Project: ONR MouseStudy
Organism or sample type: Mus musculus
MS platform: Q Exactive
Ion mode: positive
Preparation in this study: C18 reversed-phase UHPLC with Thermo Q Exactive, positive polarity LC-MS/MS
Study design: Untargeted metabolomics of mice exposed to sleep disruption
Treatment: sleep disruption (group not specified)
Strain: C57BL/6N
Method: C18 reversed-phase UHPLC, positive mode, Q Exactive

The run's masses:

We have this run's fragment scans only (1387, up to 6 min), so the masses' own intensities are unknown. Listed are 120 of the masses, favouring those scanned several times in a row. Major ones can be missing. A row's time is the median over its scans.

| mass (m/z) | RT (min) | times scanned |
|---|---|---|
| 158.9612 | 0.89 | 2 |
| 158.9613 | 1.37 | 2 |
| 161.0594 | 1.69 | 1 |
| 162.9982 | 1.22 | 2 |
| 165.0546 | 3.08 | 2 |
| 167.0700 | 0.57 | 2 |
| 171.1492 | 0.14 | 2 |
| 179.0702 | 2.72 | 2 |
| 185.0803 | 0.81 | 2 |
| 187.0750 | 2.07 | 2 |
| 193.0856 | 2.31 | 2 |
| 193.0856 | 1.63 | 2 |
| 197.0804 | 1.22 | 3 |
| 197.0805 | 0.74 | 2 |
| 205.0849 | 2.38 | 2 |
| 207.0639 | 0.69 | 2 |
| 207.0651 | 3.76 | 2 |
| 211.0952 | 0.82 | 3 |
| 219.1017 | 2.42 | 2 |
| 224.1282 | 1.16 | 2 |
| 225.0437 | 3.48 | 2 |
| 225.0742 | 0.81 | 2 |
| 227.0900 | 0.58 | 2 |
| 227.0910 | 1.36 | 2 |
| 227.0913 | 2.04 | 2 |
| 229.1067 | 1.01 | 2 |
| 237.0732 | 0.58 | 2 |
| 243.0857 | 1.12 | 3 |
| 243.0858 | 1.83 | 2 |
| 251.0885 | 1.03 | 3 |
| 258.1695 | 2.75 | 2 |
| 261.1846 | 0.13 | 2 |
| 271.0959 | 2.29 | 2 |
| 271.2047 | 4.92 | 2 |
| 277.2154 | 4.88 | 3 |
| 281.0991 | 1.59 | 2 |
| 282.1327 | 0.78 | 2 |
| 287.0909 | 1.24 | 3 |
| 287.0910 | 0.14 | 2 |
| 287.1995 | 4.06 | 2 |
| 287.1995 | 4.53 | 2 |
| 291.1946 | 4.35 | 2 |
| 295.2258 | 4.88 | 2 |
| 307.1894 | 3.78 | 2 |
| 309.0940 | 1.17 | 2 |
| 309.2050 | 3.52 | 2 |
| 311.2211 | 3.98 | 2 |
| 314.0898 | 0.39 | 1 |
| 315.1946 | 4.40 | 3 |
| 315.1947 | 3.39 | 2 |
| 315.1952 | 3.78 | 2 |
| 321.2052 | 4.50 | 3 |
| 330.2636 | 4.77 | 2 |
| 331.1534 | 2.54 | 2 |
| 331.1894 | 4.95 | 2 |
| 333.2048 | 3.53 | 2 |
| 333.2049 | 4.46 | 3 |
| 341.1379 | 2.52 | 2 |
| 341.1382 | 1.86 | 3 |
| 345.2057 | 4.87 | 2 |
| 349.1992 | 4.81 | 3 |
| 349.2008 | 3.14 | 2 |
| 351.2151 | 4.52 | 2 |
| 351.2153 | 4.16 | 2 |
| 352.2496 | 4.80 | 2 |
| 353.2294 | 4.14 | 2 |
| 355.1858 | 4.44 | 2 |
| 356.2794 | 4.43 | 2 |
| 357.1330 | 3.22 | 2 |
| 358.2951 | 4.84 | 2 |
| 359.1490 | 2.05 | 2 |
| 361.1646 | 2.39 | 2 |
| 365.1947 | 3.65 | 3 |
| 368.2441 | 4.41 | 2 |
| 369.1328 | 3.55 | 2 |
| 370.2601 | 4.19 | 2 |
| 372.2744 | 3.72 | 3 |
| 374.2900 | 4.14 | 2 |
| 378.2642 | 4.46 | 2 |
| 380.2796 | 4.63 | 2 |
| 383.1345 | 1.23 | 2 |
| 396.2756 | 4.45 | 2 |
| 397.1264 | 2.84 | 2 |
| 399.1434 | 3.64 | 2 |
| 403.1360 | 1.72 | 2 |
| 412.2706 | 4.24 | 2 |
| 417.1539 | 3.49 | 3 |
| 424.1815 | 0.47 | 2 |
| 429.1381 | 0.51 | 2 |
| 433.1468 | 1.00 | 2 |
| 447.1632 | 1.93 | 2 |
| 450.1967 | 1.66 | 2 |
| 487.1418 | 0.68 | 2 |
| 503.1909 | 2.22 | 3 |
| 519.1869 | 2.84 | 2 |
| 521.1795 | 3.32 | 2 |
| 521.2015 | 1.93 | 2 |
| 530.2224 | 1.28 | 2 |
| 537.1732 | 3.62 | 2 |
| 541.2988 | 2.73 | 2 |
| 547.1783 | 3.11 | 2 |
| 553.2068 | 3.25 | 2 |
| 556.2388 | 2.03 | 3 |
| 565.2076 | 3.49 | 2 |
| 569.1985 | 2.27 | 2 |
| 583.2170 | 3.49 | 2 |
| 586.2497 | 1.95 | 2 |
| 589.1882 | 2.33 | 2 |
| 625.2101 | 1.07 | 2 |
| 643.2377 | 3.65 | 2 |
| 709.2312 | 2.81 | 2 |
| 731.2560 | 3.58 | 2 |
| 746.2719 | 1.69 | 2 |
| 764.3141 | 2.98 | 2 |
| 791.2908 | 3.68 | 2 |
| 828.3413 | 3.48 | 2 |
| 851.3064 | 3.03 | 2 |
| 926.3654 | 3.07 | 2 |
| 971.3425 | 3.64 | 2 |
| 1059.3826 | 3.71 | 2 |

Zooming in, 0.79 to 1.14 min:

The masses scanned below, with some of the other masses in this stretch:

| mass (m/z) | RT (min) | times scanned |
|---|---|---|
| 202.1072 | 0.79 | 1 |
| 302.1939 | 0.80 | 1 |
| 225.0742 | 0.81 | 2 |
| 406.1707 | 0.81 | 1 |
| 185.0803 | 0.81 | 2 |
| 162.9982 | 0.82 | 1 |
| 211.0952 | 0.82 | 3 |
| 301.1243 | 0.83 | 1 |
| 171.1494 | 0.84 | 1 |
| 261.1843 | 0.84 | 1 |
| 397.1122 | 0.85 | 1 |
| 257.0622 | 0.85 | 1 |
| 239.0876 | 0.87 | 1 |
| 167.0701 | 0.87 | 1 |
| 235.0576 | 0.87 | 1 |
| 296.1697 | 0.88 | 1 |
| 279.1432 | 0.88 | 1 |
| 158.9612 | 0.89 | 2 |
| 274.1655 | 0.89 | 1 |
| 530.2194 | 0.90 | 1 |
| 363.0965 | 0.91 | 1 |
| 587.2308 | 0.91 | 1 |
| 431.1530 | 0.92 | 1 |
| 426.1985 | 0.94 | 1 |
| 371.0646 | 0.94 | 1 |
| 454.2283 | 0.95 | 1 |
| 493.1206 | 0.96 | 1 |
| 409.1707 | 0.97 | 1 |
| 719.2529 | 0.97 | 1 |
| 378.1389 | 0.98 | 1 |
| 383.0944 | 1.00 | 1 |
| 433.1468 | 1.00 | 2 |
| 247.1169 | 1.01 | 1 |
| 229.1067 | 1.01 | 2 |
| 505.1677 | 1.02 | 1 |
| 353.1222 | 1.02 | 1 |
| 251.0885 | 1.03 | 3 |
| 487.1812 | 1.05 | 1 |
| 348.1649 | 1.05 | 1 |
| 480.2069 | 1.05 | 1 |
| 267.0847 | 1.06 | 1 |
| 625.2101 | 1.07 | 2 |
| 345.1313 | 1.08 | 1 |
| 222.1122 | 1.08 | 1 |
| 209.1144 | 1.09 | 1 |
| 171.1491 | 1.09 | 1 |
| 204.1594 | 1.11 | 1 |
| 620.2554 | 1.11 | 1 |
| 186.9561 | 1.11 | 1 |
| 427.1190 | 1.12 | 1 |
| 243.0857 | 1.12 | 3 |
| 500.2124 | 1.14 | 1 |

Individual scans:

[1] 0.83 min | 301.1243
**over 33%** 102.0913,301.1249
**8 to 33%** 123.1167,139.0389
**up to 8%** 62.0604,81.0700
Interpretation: Tentative composition C12H22NaO7+. This ion alone may not settle the call.

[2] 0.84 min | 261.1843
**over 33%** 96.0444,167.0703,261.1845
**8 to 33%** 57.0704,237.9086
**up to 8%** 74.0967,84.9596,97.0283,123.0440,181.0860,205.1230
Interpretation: Tentative composition C17H25O2+. A better scan would help confirm this. Much of the strong signal is not assigned to this ion.

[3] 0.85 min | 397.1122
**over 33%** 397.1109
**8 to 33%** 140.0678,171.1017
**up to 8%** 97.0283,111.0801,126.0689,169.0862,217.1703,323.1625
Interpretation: The ion is C18H21O10+. This ion alone may not settle the call.

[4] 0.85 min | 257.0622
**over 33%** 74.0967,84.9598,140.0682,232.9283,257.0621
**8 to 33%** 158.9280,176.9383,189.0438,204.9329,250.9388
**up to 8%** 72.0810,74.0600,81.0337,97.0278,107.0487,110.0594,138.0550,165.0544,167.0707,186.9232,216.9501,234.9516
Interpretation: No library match. No confident formula. By mass alone: 81.0337 C5H5O+.

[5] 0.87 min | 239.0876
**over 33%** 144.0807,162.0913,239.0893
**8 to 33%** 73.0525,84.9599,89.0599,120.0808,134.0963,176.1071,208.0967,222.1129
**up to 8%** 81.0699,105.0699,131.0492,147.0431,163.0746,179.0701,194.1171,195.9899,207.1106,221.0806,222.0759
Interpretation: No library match. No confident formula. By mass alone: 89.0599 C4H9O2+, 81.0699 C6H9+. Commonly read as 89.0599 (polyethylene glycol unit), though other structures fit.

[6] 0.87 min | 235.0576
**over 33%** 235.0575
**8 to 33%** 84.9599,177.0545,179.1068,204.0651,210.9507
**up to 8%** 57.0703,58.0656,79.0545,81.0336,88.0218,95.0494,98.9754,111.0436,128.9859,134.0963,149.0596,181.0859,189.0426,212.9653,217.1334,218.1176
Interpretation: The ion is C10H12NaO5+. This ion alone may not settle the call.

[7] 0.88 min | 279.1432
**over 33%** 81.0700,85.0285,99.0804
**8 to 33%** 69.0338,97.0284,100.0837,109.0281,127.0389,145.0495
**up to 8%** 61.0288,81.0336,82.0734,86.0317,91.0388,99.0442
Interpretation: Ion C12H23O7+, likely [M+H]+ of C12H22O7; structure open. Confidence 0.96. Likely class: Organooxygen compounds.
Structure candidates for C12H22O7 [M+H]+, most likely first: OCC1OC(OC2CCC(O)CC2)C(O)C(O)C1O 14%; OCC1OC(OC2CCCCC2O)C(O)C(O)C1O (in silico) 9%; not listed 77%
Fragment ions: m/z 61.0288 C2H5O2+; m/z 69.0338 C4H5O+; m/z 81.0336 C5H5O+; m/z 81.0700 C6H9+; m/z 85.0285 C4H5O2+; m/z 97.0284 C5H5O2+; m/z 99.0442 C5H7O2+; m/z 99.0804 C6H11O+; m/z 109.0281 C6H5O2+; m/z 127.0389 C6H7O3+; m/z 145.0495 C6H9O4+

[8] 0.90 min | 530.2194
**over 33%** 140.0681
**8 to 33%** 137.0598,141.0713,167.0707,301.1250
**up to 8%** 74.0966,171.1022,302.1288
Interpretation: Tentative composition C24H36NO12+. A better scan would help confirm this. Much of the strong signal is not assigned to this ion.

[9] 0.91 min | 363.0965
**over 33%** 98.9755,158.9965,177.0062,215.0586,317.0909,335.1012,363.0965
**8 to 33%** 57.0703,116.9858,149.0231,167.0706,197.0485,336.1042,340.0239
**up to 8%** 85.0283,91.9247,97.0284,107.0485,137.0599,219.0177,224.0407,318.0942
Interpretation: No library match. Tentative formulas, best first: C11H25O9P2+ 0.54. If right, neutral C11H24O9P2, [M+H]+. Assuming C11H25O9P2+: fragment formulas: 335.1012 C10H25O8P2+, 317.0909 C10H23O7P2+, 219.0177 C4H13O6P2+, 215.0586 C6H17O4P2+, 197.0485 C6H15O3P2+, 167.0706 C9H11O3+, 158.9965 C2H9O4P2+, 149.0231 C8H5O3+, 116.9858 H7O3P2+, 107.0485 C7H7O+, 97.0284 C5H5O2+, 85.0283 C4H5O2+, 57.0703 C4H9+. Mass differences fit CO to 335.1012, CH2O2 to 317.0909.

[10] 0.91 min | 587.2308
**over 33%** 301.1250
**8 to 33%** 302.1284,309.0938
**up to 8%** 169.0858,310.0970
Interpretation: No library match. Tentative formulas, best first: C25H40NaO14+ 0.38.

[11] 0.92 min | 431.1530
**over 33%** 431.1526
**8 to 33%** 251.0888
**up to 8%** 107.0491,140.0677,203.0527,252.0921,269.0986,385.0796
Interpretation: Ion C17H28NaO11+, likely [M+Na]+ of C17H28O11; structure open. Confidence 0.98. Likely class: Prenol lipids.
Fragment ions: m/z 203.0527 C6H12NaO6+; m/z 251.0888 C11H16NaO5+; m/z 269.0986 C11H18NaO6+; m/z 431.1526 C17H28NaO11+ (precursor)

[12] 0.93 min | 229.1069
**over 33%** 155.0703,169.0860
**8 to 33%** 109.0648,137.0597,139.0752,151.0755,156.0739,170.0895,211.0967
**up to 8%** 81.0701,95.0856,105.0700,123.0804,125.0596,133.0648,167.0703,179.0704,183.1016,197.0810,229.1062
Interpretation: Level 3: related to the [M+H]+ ion of 1-(2-hydroxy-4,6-dimethoxyphenyl)-2-methoxyethan-1-one, COCC(=O)c1c(O)cc(OC)cc1OC, with +H2 (+2.0157 Da). So [M+H]+ of C11H16O5. The link is tentative.
Fragment ions: m/z 81.0701 C6H9+; m/z 109.0648 C7H9O+; m/z 123.0804 C8H11O+; m/z 125.0596 C7H9O2+; m/z 139.0752 C8H11O2+ loss of C3H6O3; m/z 151.0755 C9H11O2+ loss of C2H6O3; m/z 155.0703 C8H11O3+ loss of C3H6O2; m/z 167.0703 C9H11O3+ loss of C2H6O2; m/z 169.0860 C9H13O3+ loss of C2H4O2; m/z 183.1016 C10H15O3+ loss of CH2O2; m/z 197.0810 C10H13O4+ loss of CH4O; m/z 211.0967 C11H15O4+ loss of H2O; m/z 229.1062 C11H17O5+ (precursor)

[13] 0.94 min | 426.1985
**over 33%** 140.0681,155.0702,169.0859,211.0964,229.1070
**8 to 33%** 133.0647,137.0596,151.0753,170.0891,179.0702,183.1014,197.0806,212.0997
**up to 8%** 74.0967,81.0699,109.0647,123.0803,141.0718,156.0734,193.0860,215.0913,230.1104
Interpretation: Comes out with scan 11, and the two masses fit one molecule, C17H28O11, as [M+Na]+ there and [M+NH4]+ here. So this ion is probably C17H32NO11+.
Fragment ions: m/z 81.0699 C6H9+; m/z 109.0647 C7H9O+; m/z 123.0803 C8H11O+; m/z 133.0647 C9H9O+; m/z 151.0753 C9H11O2+; m/z 155.0702 C8H11O3+; m/z 169.0859 C9H13O3+; m/z 179.0702 C10H11O3+; m/z 183.1014 C10H15O3+; m/z 193.0860 C11H13O3+; m/z 197.0806 C10H13O4+; m/z 211.0964 C11H15O4+; m/z 215.0913 C10H15O5+; m/z 229.1070 C11H17O5+

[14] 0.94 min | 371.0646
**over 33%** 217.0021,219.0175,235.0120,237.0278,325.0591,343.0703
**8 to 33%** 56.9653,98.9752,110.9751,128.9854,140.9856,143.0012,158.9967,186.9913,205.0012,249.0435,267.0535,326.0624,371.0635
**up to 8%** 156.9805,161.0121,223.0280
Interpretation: Reads as metal adduct ion. Confidence 0.85.

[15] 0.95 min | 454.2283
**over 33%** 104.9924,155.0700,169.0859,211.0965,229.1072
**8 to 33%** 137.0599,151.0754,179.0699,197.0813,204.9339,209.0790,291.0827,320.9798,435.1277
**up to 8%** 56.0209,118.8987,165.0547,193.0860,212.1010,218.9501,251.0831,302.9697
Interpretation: Ion C19H36NO11+, likely [M+NH4]+ of C19H32O11; structure open. Confidence 0.81.
Fragment ions: m/z 151.0754 C9H11O2+; m/z 155.0700 C8H11O3+; m/z 165.0547 C9H9O3+; m/z 169.0859 C9H13O3+; m/z 179.0699 C10H11O3+; m/z 193.0860 C11H13O3+; m/z 197.0813 C10H13O4+; m/z 211.0965 C11H15O4+; m/z 229.1072 C11H17O5+

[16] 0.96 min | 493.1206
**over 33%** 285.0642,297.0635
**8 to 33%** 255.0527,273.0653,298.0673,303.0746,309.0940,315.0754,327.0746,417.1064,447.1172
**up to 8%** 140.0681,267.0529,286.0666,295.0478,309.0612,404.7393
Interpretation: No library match. Tentative formulas, best first: C23H22N2NaO9+ 0.26. Mass differences fit CH2O2 to 447.1172.

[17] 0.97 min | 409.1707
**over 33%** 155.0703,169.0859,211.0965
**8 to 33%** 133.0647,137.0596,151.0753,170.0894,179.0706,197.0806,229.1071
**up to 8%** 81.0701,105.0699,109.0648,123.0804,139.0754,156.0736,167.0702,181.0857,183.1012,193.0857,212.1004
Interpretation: Elutes with scan 11, and the two masses fit one molecule, C17H28O11, as [M+Na]+ there and [M+H]+ here. That would make the ion C17H29O11+.
Fragment ions: m/z 81.0701 C6H9+; m/z 109.0648 C7H9O+; m/z 133.0647 C9H9O+; m/z 151.0753 C9H11O2+; m/z 155.0703 C8H11O3+; m/z 167.0702 C9H11O3+; m/z 169.0859 C9H13O3+; m/z 179.0706 C10H11O3+; m/z 183.1012 C10H15O3+; m/z 197.0806 C10H13O4+; m/z 211.0965 C11H15O4+; m/z 229.1071 C11H17O5+

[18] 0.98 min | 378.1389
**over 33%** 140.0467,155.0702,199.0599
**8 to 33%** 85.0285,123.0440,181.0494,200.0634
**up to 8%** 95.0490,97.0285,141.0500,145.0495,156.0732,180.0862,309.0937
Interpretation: Glucosyringic acid, COc1cc(C(=O)O)cc(OC)c1OC1OC(CO)C(O)C(O)C1O or a close isomer (C15H20O10, [M+NH4]+). Confidence 0.94. Likely class: Tannins.
Structure candidates for C15H20O10 [M+NH4]+, most likely first: Glucosyringic acid, COc1cc(C(=O)O)cc(OC)c1OC1OC(CO)C(O)C(O)C1O 40%; Benzoic acid + 1O, 2MeO, O-Hex, COc1cc(C(=O)OC2OC(CO)C(O)C(O)C2O)cc(OC)c1O 12%; not listed 48%
Fragment ions: m/z 85.0285 C4H5O2+; m/z 95.0490 C6H7O+; m/z 97.0285 C5H5O2+; m/z 123.0440 C7H7O2+; m/z 140.0467 C7H8O3+•; m/z 155.0702 C8H11O3+; m/z 180.0862 C6H14NO5+; m/z 181.0494 C9H9O4+; m/z 199.0599 C9H11O5+

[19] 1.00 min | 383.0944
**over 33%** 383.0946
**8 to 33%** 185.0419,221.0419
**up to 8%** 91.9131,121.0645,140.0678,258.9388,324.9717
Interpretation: Comes out with scan 18, and the two masses fit one molecule, C15H20O10, as [M+NH4]+ there and [M+Na]+ here. So this ion is probably C15H20NaO10+.
Structure candidates for C15H20O10 [M+Na]+, most likely first: Benzoic acid + 1O, 2MeO, O-Hex, COc1cc(C(=O)OC2OC(CO)C(O)C(O)C2O)cc(OC)c1O 11%; Glucosyringic acid, COc1cc(C(=O)O)cc(OC)c1OC1OC(CO)C(O)C(O)C1O 10%; COc1cc(C(=O)OC2OC(CO)C(O)C(O)C2O)cc(O)c1OC 6%; not listed 73%
Fragment ions: m/z 121.0645 C8H9O+; m/z 185.0419 C6H10NaO5+; m/z 221.0419 C9H10NaO5+; m/z 383.0946 C15H20NaO10+ (precursor)

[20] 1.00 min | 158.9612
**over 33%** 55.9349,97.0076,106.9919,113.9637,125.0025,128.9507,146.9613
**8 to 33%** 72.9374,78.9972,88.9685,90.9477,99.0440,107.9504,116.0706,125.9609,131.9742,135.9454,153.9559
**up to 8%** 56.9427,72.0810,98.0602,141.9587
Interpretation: Reads as inorganic or metal-containing ion. Confidence 0.80.

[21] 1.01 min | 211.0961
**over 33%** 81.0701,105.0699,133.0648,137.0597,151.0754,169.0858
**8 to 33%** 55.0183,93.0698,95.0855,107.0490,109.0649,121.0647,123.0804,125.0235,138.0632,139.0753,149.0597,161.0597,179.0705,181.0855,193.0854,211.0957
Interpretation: The ion is C11H15O4+. Confidence 1.00.
Fragment ions: m/z 55.0183 C3H3O+; m/z 81.0701 C6H9+; m/z 93.0698 C7H9+; m/z 95.0855 C7H11+; m/z 105.0699 C8H9+; m/z 107.0490 C7H7O+; m/z 109.0649 C7H9O+; m/z 121.0647 C8H9O+ loss of C3H6O3; m/z 123.0804 C8H11O+ loss of C3H4O3; m/z 125.0235 C6H5O3+ loss of C5H10O; m/z 133.0648 C9H9O+ loss of C2H6O3; m/z 139.0753 C8H11O2+ loss of C3H4O2; m/z 149.0597 C9H9O2+ loss of C2H6O2; m/z 151.0754 C9H11O2+ loss of C2H4O2; m/z 161.0597 C10H9O2+; m/z 169.0858 C9H13O3+ loss of C2H2O; m/z 179.0705 C10H11O3+ loss of CH4O; m/z 181.0855 C10H13O3+ loss of CH2O; m/z 193.0854 C11H13O3+ loss of H2O; m/z 211.0957 C11H15O4+ (precursor)

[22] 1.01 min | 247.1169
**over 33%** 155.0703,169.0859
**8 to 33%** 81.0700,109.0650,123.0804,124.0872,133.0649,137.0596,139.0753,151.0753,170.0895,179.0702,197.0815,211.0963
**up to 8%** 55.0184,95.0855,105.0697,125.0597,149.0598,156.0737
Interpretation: Ion C11H19O6+, likely [M+H]+ of C11H18O6; structure open. Confidence 0.96.
Fragment ions: m/z 55.0184 C3H3O+; m/z 81.0700 C6H9+; m/z 95.0855 C7H11+; m/z 105.0697 C8H9+; m/z 109.0650 C7H9O+; m/z 123.0804 C8H11O+; m/z 125.0597 C7H9O2+; m/z 133.0649 C9H9O+; m/z 139.0753 C8H11O2+; m/z 149.0598 C9H9O2+; m/z 151.0753 C9H11O2+; m/z 155.0703 C8H11O3+ loss of C3H8O3; m/z 169.0859 C9H13O3+ loss of C2H6O3; m/z 179.0702 C10H11O3+; m/z 197.0815 C10H13O4+; m/z 211.0963 C11H15O4+ loss of 2 H2O

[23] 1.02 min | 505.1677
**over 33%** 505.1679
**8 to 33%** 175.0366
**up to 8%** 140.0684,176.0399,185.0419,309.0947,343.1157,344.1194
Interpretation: Ion C23H30NaO11+, likely [M+Na]+ of C23H30O11; structure open. Confidence 0.87.
Structure candidates for C23H30O11 [M+Na]+, most likely first: COc1cc(C(CO)C(O)c2ccc(OC3OC(CO)C(O)C(O)C3O)c(OC)c2)ccc1O 15%; not listed 85%
Fragment ions: m/z 175.0366 C8H8NaO3+; m/z 185.0419 C6H10NaO5+; m/z 309.0947 C13H18NaO7+; m/z 343.1157 C17H20NaO6+; m/z 505.1679 C23H30NaO11+ (precursor)

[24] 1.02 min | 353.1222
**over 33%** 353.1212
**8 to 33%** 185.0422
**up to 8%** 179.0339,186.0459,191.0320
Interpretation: Tentatively COc1cc(CCO)ccc1OC1OC(CO)C(O)C(O)C1O or a related isomer (C15H22O8, [M+Na]+). This ion alone may not settle the call. Confidence 0.55.
Fragment ions: m/z 185.0422 C6H10NaO5+; m/z 191.0320 C8H8NaO4+; m/z 353.1212 C15H22NaO8+ (precursor)

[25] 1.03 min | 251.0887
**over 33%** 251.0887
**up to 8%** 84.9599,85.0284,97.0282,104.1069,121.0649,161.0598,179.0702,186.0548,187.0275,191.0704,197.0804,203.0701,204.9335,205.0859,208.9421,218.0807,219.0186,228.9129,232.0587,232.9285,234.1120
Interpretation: Elutes with scan 12, and the two masses fit one molecule, C11H16O5, as [M+H]+ there and [M+Na]+ here. So this ion is probably C11H16NaO5+.

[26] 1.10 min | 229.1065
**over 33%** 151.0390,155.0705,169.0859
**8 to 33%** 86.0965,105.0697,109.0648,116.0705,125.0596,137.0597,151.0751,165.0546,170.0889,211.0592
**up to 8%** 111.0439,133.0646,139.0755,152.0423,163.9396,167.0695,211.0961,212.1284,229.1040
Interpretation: Comes out with scan 22, and together they fit one molecule, C11H18O6, as [M+H]+ there and [M+H-H2O]+ here. The ion is then C11H17O5+.
Fragment ions: m/z 105.0697 C8H9+; m/z 109.0648 C7H9O+; m/z 111.0439 C6H7O2+; m/z 125.0596 C7H9O2+; m/z 133.0646 C9H9O+; m/z 139.0755 C8H11O2+ loss of C3H6O3; m/z 151.0390 C8H7O3+; m/z 151.0751 C9H11O2+ loss of C2H6O3; m/z 155.0705 C8H11O3+ loss of C3H6O2; m/z 165.0546 C9H9O3+; m/z 169.0859 C9H13O3+ loss of C2H4O2

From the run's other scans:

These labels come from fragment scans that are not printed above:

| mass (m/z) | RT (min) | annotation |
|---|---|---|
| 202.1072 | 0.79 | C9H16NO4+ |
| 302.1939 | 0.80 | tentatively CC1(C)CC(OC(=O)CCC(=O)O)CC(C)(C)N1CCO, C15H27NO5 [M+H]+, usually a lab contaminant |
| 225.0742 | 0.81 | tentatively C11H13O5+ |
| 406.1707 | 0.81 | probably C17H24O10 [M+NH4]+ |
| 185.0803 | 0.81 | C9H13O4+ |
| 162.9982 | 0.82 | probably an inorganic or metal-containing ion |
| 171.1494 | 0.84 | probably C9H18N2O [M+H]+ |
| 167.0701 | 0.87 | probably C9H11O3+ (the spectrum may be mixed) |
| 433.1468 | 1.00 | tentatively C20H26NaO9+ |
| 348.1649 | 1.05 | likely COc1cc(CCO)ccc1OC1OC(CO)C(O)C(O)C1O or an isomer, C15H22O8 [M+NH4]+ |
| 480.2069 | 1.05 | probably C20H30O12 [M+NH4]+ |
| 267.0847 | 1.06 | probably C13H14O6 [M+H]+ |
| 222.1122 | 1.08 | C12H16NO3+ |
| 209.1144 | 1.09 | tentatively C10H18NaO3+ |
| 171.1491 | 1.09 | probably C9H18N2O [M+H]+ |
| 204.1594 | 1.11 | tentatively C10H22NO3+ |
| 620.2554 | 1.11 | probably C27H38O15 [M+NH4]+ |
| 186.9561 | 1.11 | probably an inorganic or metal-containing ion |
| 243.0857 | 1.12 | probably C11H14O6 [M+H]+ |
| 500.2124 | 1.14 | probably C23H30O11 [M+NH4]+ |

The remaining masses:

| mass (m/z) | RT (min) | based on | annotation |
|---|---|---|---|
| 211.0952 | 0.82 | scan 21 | C11H15O4+ |
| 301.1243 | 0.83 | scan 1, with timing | probably [M+Na]+ of the molecule that gives 279.1432 (C12H22O7) |
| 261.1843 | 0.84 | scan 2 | tentatively C17H25O2+ (the spectrum may be mixed) |
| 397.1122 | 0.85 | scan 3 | probably C18H21O10+ |
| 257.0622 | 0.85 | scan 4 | no label |
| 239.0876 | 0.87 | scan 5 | no label |
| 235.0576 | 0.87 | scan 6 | probably C10H12NaO5+ |
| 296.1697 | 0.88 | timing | probably [M+NH4]+ of the molecule that gives 279.1432 (C12H22O7) |
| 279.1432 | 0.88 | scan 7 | probably C12H22O7 [M+H]+ |
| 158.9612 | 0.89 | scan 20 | probably an inorganic or metal-containing ion |
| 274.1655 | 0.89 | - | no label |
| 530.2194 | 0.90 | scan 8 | tentatively C24H36NO12+ (the spectrum may be mixed) |
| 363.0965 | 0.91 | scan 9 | no label |
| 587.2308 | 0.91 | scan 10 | no label |
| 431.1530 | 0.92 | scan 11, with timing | probably [M+Na]+ of the molecule that gives 409.1707 (C17H28O11) |
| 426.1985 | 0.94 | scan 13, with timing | probably [M+NH4]+ of the molecule that gives 409.1707 (C17H28O11) |
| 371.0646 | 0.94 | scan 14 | probably a metal adduct ion |
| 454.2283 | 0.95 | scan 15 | probably C19H32O11 [M+NH4]+ |
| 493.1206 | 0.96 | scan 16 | no label |
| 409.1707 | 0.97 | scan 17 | probably C17H28O11 [M+H]+ |
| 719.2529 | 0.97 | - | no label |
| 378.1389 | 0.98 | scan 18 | Glucosyringic acid or an isomer, C15H20O10 [M+NH4]+ |
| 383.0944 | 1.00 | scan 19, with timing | probably [M+Na]+ of the molecule that gives 378.1389 (Glucosyringic acid or an isomer) |
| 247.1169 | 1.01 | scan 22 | probably C11H18O6 [M+H]+ |
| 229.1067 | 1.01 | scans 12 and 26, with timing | probably [M+H-H2O]+ of the molecule that gives 247.1169 (C11H18O6) |
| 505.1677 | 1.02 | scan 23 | probably C23H30O11 [M+Na]+ |
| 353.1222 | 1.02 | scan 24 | tentatively COc1cc(CCO)ccc1OC1OC(CO)C(O)C(O)C1O or an isomer, C15H22O8 [M+Na]+ |
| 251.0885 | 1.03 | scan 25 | probably C11H16NaO5+ |
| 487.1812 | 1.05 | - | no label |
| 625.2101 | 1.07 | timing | probably [M+Na]+ of the molecule that gives 620.2554 (C27H38O15) |
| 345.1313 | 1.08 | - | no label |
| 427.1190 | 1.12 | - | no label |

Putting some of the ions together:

- At 0.88 min, 3 masses probably come from one molecule, C12H22O7: 279.1432 [M+H]+, 301.1243 [M+Na]+ and 296.1697 [M+NH4]+.
- At 0.97 min, 3 masses probably come from one molecule, C17H28O11: 409.1707 [M+H]+, 431.1530 [M+Na]+ and 426.1985 [M+NH4]+.
- At 0.98 min, 2 masses probably come from one molecule, Glucosyringic acid or an isomer (C15H20O10): 378.1389 [M+NH4]+ and 383.0944 [M+Na]+.
- At 1.01 min, 2 masses probably come from one molecule, C11H18O6: 247.1169 [M+H]+ and 229.1067 [M+H-H2O]+.
- At 1.11 min, 2 masses probably come from one molecule, C27H38O15: 620.2554 [M+NH4]+ and 625.2101 [M+Na]+.